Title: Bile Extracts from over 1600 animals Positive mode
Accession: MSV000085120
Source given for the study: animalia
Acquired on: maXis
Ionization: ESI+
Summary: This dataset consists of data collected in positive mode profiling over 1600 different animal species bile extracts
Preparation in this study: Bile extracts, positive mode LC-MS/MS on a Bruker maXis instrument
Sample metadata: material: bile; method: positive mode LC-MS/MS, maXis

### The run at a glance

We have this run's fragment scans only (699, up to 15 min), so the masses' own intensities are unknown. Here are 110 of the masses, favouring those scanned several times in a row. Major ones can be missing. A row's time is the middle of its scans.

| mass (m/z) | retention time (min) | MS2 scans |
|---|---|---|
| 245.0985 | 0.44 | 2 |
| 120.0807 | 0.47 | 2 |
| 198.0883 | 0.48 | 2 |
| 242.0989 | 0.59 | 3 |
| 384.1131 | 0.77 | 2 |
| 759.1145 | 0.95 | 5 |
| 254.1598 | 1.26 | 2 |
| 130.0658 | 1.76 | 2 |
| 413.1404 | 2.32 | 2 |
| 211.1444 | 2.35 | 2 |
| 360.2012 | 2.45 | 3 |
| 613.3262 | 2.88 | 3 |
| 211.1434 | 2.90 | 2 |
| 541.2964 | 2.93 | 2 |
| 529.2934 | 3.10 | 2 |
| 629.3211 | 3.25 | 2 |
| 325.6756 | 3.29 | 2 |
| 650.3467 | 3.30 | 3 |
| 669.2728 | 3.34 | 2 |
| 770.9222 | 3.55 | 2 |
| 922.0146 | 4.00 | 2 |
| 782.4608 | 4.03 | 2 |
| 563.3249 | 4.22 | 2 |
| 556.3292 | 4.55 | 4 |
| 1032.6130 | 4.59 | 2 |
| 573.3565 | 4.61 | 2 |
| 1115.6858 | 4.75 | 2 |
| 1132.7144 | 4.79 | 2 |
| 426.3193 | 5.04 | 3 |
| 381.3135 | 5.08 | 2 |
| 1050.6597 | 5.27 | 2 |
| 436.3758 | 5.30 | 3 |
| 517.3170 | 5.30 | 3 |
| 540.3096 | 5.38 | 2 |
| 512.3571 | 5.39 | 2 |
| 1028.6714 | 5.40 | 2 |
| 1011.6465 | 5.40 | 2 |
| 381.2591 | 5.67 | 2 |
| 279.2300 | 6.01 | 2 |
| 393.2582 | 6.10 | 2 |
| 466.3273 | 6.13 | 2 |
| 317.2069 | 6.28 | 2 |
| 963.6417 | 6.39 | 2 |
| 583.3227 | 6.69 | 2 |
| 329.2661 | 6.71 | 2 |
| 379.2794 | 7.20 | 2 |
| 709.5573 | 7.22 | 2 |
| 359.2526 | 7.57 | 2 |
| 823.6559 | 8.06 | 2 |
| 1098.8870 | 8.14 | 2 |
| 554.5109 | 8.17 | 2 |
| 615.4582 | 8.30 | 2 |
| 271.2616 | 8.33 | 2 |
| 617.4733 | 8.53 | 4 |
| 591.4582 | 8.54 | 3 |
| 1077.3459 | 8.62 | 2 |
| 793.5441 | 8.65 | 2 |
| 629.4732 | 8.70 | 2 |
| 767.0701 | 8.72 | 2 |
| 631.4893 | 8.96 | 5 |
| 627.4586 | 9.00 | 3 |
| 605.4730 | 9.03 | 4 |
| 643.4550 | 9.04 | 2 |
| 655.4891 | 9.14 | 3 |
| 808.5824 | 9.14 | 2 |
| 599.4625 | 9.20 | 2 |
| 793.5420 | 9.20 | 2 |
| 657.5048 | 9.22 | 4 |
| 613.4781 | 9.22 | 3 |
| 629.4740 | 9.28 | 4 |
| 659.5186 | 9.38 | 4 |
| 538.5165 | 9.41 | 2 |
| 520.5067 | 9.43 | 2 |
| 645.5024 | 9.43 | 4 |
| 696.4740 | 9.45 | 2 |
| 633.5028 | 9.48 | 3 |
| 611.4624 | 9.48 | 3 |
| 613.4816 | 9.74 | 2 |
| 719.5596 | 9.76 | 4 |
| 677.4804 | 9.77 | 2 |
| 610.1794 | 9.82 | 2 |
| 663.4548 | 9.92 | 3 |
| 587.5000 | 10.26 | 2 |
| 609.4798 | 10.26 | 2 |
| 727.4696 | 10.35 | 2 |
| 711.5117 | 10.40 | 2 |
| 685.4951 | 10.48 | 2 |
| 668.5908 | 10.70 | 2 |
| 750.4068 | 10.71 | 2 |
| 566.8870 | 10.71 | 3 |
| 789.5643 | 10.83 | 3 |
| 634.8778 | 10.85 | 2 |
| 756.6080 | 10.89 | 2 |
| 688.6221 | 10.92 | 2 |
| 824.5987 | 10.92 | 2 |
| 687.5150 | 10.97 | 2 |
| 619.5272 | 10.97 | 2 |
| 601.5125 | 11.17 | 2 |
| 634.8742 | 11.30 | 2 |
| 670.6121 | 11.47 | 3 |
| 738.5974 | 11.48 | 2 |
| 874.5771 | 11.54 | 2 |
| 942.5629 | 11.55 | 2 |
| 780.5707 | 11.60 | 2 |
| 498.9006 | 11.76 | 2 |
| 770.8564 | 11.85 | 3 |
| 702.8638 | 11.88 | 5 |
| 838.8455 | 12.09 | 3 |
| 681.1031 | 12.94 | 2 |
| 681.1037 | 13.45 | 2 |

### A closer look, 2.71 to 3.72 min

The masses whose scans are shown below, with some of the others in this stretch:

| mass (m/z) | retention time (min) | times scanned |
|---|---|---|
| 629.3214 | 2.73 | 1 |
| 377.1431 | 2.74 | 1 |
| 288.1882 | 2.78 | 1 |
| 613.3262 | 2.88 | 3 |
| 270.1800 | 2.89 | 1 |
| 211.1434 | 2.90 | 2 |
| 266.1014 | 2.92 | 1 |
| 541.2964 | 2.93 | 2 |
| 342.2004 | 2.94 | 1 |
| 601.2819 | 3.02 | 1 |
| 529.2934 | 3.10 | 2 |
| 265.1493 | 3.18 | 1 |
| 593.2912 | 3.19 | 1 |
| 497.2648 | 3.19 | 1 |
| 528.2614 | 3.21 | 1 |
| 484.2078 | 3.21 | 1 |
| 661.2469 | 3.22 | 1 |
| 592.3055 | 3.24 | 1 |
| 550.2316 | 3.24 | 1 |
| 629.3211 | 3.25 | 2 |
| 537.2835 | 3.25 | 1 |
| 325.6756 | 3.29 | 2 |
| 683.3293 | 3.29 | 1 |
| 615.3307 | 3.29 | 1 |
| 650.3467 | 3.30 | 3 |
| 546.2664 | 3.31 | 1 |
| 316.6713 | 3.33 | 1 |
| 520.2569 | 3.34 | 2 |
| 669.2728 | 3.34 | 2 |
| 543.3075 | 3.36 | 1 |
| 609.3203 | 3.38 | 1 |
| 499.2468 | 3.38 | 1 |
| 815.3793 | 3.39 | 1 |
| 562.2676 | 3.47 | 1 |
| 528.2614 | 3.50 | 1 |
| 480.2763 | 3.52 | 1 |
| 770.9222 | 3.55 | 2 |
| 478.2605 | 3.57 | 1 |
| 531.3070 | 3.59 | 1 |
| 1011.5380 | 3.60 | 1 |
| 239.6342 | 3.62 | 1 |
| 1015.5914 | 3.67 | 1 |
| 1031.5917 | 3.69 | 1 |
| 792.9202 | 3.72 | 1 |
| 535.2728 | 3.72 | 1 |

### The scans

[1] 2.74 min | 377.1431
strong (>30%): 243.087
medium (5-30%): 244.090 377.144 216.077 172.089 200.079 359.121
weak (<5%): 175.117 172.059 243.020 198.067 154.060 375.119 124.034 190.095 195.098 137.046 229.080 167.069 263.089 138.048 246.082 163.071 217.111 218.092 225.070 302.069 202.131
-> [M+H]+ of C17H20N4O6, probably Riboflavin, Cc1cc2nc3c(=O)[nH]c(=O)nc-3n(CC(O)C(O)C(O)CO)c2cc1C. Estimated probability 0.88.
Chance of each structure for C17H20N4O6 [M+H]+: Riboflavin, Cc1cc2nc3c(=O)[nH]c(=O)nc-3n(CC(O)C(O)C(O)CO)c2cc1C, p=0.88; none of these, p=0.12
Annotated peaks: 377.144: C17H21N4O6+ precursor; 216.077: C11H10N3O2+; 175.117: C6H15N4O2+; 172.059: C7H10NO4+

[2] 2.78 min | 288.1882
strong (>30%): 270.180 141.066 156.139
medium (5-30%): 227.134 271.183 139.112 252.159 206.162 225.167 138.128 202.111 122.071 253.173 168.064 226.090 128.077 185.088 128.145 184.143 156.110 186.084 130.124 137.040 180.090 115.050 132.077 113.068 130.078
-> Precursor loses H2O to 270.180. Fragments with one fitting formula: 130.124 C7H16NO+, 128.145 C8H18N+. Candidate ion formulas, none certain: C13H26N3O4+ 0.12. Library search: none.

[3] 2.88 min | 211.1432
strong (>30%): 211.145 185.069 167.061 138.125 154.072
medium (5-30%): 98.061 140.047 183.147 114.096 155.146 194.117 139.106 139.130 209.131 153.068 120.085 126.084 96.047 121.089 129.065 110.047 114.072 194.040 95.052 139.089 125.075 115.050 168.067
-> Best ion formula, uncertain: C11H19N2O2+. Some main peaks are unassigned, so the spectrum may be mixed.

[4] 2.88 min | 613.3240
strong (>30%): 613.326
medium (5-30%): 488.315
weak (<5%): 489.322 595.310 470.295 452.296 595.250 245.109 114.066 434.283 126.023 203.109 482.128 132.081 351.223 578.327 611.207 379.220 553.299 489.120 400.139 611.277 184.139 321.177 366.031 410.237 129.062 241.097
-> Precursor loses H2O to 595.310. Candidate ion formulas, none certain: C41H42FN2O2+ 0.50; C38H43F2N2O3+ 0.50. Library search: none.

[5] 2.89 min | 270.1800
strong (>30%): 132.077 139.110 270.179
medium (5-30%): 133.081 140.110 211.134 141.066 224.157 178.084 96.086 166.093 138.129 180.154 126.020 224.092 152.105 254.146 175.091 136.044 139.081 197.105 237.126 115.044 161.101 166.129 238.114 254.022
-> Fragments with one fitting formula: 138.129 C9H16N+. Candidate ion formulas, none certain: C13H24N3O3+ 0.18. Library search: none.

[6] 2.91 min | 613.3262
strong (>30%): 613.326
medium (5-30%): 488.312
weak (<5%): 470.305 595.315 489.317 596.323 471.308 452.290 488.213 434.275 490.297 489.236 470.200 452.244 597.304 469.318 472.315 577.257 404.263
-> Precursor loses H2O to 595.315. Candidate ion formulas, none certain: C37H45N2O6+ 0.17. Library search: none.

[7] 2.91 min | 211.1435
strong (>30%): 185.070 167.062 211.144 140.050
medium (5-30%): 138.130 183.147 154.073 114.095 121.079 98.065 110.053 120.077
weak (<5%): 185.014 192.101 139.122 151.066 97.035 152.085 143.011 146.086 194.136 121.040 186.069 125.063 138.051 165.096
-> Best ion formula, uncertain: C11H19N2O2+. Some main peaks are unassigned, so the spectrum may be mixed.

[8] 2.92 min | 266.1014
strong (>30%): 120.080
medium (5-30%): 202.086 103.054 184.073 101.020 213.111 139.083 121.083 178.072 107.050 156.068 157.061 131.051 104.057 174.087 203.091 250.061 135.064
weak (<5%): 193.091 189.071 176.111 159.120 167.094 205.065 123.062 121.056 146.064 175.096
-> Tentatively N-succinyl-phenylalanine, O=C(O)CCC(=O)NC(Cc1ccccc1)C(=O)O (C13H15NO5, [M+H]+). Estimated probability 0.66.
Chance of each structure for C13H15NO5 [M+H]+: N-succinyl-phenylalanine, O=C(O)CCC(=O)NC(Cc1ccccc1)C(=O)O, p=0.66; none of these, p=0.34
Annotated peaks: 202.086: C12H12NO2+ loss of CH2O2 + H2O; 178.072: C6H12NO5+ loss of C7H4; 135.064: C5H11O4+; 120.080: C8H10N+; 107.050: C7H7O+; 103.054: C8H7+

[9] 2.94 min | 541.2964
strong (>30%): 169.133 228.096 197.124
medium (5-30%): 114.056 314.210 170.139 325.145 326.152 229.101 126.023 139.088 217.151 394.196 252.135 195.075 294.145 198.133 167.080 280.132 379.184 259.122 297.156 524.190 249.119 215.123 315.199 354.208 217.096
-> Fragments with one fitting formula: 139.088 C7H11N2O+, 114.056 C5H8NO2+. No confident formula. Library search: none.

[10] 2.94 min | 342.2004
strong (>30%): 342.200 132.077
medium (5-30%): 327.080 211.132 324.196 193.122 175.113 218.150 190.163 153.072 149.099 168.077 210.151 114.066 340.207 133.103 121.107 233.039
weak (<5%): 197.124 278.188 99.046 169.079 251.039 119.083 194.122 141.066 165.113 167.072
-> Best ion formula, uncertain: C16H28N3O5+. This scan alone may not settle the call. Estimated probability 0.72.
Annotated peaks: 342.200: C16H28N3O5+ precursor; 278.188: C15H24N3O2+ loss of CH2O2 + H2O; 218.150: C9H20N3O3+; 211.132: C12H19O3+; 210.151: C12H20NO2+; 193.122: C12H17O2+; 175.113: C12H15O+; 168.077: C7H10N3O2+; 165.113: C7H17O4+; 141.066: C6H9N2O2+; 132.077: C4H10N3O2+; 114.066: C4H8N3O+

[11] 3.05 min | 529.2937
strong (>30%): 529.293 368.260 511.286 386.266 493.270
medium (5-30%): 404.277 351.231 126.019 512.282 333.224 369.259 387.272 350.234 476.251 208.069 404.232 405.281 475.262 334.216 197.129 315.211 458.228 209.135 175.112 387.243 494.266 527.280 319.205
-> Best ion formula, uncertain: C26H45N2O7S+. Another ion of the same compound would help confirm this. Estimated probability 0.74.
Annotated peaks: 529.293: C26H45N2O7S+ precursor; 511.286: C26H43N2O6S+ loss of H2O; 493.270: C26H41N2O5S+ loss of 2 H2O; 476.251: C26H38NO5S+ loss of 2 H2O + NH3; 475.262: C26H39N2O4S+ loss of 3 H2O; 404.277: C24H38NO4+; 209.135: C13H21S+; 197.129: C10H17N2O2+; 175.112: C12H15O+; 126.019: C5H4NO3+

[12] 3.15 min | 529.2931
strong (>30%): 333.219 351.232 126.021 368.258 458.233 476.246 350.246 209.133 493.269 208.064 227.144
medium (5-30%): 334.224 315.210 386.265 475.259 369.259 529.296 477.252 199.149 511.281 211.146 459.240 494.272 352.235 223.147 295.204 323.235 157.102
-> Best ion formula, uncertain: C26H45N2O7S+. Estimated probability 0.54. Likely class: Steroids and steroid derivatives.
Annotated peaks: 529.296: C26H45N2O7S+ precursor; 511.281: C26H43N2O6S+ loss of H2O; 493.269: C26H41N2O5S+ loss of 2 H2O; 476.246: C26H38NO5S+ loss of 2 H2O + NH3; 459.240: C23H39O7S+ loss of C3H6N2; 458.233: C26H36NO4S+; 350.246: C24H32NO+; 211.146: C16H19+; 208.064: C7H14NO4S+; 199.149: C15H19+; 157.102: C12H13+; 126.021: C2H8NO3S+

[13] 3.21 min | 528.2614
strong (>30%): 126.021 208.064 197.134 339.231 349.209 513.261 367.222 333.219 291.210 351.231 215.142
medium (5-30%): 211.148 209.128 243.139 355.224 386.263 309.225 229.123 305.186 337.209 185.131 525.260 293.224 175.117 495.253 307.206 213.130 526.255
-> Best ion formula, uncertain: C26H42NO8S+. Estimated probability 0.54.
Annotated peaks: 355.224: C23H31O3+; 339.231: C23H31O2+; 333.219: C24H29O+; 307.206: C19H31OS+; 293.224: C22H29+; 229.123: C15H17O2+; 215.142: C15H19O+; 213.130: C12H21OS+; 211.148: C16H19+; 208.064: C7H14NO4S+; 185.131: C14H17+; 126.021: C2H8NO3S+

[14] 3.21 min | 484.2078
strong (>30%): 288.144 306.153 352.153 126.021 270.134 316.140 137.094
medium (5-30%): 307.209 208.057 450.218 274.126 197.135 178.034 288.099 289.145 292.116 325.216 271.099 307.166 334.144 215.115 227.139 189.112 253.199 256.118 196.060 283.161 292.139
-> Precursor loses H2S to 450.218. No confident formula. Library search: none.

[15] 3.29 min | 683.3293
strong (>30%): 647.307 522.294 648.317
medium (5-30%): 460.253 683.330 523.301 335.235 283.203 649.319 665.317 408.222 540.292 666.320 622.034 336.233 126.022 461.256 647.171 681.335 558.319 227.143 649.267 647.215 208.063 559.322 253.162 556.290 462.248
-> Precursor loses H2O to 665.317, 2 H2O to 647.307. Candidate ion formulas, none certain: C40H47N2O8+ 0.09. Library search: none.

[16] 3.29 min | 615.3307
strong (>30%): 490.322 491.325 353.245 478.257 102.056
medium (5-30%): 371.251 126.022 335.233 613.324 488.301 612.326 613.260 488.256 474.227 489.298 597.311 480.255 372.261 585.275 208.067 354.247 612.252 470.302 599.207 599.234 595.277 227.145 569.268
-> Best ion formula, uncertain: C27H47N6O10+. This scan alone may not settle the call. Estimated probability 0.69.
Annotated peaks: 490.322: C22H44N5O7+; 489.298: C21H41N6O7+; 488.301: C23H42N3O8+; 488.256: C22H38N3O9+; 478.257: C24H36N3O7+; 474.227: C24H32N3O7+; 335.233: C19H31N2O3+; 102.056: C4H8NO2+

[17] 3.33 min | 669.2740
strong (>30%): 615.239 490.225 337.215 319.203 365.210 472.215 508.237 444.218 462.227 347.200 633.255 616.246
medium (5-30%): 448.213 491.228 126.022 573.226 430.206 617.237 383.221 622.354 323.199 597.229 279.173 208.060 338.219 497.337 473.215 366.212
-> Precursor loses 2 H2O to 633.255, 3 H2O to 615.239. Candidate ion formulas, none certain: C32H45O15+ 0.25. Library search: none.

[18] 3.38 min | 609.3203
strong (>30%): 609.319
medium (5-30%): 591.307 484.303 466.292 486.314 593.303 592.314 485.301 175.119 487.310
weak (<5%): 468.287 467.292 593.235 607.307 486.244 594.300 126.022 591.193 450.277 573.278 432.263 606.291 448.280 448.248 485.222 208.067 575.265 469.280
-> Best ion formula, uncertain: C31H46N4NaO7+. Another ion of the same compound would help confirm this. Estimated probability 0.51.
Annotated peaks: 609.319: C31H46N4NaO7+ precursor; 485.222: C24H34N2NaO7+; 208.067: C7H11N3NaO3+

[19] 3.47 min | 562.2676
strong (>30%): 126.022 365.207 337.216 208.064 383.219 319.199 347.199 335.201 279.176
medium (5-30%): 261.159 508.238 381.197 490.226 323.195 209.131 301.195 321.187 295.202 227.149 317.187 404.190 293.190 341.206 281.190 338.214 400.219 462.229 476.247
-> Precursor loses 3 H2O to 508.238, C6H10O5 to 400.219. No confident formula. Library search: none.

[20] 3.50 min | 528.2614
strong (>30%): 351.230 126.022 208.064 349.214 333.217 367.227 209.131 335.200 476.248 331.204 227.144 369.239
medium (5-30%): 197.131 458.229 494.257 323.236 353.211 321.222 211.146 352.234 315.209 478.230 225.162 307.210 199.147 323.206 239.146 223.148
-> Best ion formula, uncertain: C26H42NO8S+. Estimated probability 0.56.
Annotated peaks: 478.230: C25H36NO6S+; 369.239: C24H33O3+; 351.230: C24H31O2+; 349.214: C24H29O2+; 331.204: C24H27O+; 323.236: C23H31O+; 315.209: C24H27+; 239.146: C14H23OS+; 225.162: C17H21+; 223.148: C17H19+; 211.146: C16H19+; 209.131: C16H17+; 208.064: C7H14NO4S+; 199.147: C15H19+; 197.131: C15H17+; 126.022: C2H8NO3S+

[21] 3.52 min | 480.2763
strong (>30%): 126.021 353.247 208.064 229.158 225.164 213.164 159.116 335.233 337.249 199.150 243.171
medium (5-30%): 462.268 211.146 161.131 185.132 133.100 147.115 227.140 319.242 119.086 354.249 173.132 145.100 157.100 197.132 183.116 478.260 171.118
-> Composition C26H42NO5S+; not identified further. Estimated probability 0.99.
Annotated peaks: 462.268: C26H40NO4S+ loss of H2O; 337.249: C24H33O+; 335.233: C24H31O+; 229.158: C16H21O+; 225.164: C17H21+; 213.164: C16H21+; 211.146: C16H19+; 208.064: C7H14NO4S+; 199.150: C12H23S+; 197.132: C15H17+; 185.132: C14H17+; 183.116: C14H15+; 173.132: C13H17+; 161.131: C12H17+; 159.116: C12H15+; 157.100: C12H13+; 147.115: C11H15+; 145.100: C11H13+; 133.100: C10H13+; 126.021: C2H8NO3S+; 119.086: C9H11+

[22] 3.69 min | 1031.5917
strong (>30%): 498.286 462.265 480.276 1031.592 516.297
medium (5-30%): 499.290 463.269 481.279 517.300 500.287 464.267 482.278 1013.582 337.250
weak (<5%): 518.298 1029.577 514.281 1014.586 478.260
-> Composition C52H91N2O14S2+; not identified further. Estimated probability 1.00.
Annotated peaks: 1031.592: C52H91N2O14S2+ precursor; 1013.582: C52H89N2O13S2+ loss of H2O

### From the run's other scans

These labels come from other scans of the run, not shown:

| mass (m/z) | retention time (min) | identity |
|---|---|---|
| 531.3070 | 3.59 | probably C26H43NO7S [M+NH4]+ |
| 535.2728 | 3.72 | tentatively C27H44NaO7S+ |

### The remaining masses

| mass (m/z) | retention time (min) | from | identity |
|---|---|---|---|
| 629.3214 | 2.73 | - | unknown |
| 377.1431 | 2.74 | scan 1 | likely Riboflavin, C17H20N4O6 [M+H]+ |
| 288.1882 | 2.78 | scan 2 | unknown |
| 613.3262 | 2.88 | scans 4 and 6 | unknown |
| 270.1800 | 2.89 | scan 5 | unknown |
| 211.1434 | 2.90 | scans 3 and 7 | tentatively C11H19N2O2+ (the spectrum may be mixed) |
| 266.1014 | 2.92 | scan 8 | tentatively N-succinyl-phenylalanine, C13H15NO5 [M+H]+ |
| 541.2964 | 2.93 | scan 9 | unknown |
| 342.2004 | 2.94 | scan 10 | tentatively C16H28N3O5+ |
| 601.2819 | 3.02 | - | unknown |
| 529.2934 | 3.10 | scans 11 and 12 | tentatively C26H45N2O7S+ |
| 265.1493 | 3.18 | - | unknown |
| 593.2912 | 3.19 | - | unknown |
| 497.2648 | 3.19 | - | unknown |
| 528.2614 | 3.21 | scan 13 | tentatively C26H42NO8S+ |
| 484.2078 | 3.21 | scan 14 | unknown |
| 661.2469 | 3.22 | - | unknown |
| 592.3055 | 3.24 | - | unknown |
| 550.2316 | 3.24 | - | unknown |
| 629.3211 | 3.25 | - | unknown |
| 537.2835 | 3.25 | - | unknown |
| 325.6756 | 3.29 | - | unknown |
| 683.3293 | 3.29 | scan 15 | unknown |
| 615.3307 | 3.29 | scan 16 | tentatively C27H47N6O10+ |
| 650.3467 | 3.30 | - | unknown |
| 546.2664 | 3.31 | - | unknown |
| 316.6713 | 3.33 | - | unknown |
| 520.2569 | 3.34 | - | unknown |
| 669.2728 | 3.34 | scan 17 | unknown |
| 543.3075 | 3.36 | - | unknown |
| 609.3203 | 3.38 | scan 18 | tentatively C31H46N4NaO7+ |
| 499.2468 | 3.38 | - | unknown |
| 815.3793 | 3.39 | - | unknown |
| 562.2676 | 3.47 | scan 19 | unknown |
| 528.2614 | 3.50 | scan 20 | tentatively C26H42NO8S+ |
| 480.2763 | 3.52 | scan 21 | C26H42NO5S+ |
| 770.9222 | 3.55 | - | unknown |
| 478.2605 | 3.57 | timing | probably [M+H-2H2O]+ of the molecule that gives 531.3070 (C26H43NO7S) |
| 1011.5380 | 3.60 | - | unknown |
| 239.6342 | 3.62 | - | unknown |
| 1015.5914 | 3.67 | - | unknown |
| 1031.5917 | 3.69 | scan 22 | C52H91N2O14S2+ |
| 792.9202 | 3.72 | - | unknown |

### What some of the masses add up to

- At 3.59 min, 2 masses probably come from one molecule, C26H43NO7S: 531.3070 [M+NH4]+ and 478.2605 [M+H-2H2O]+.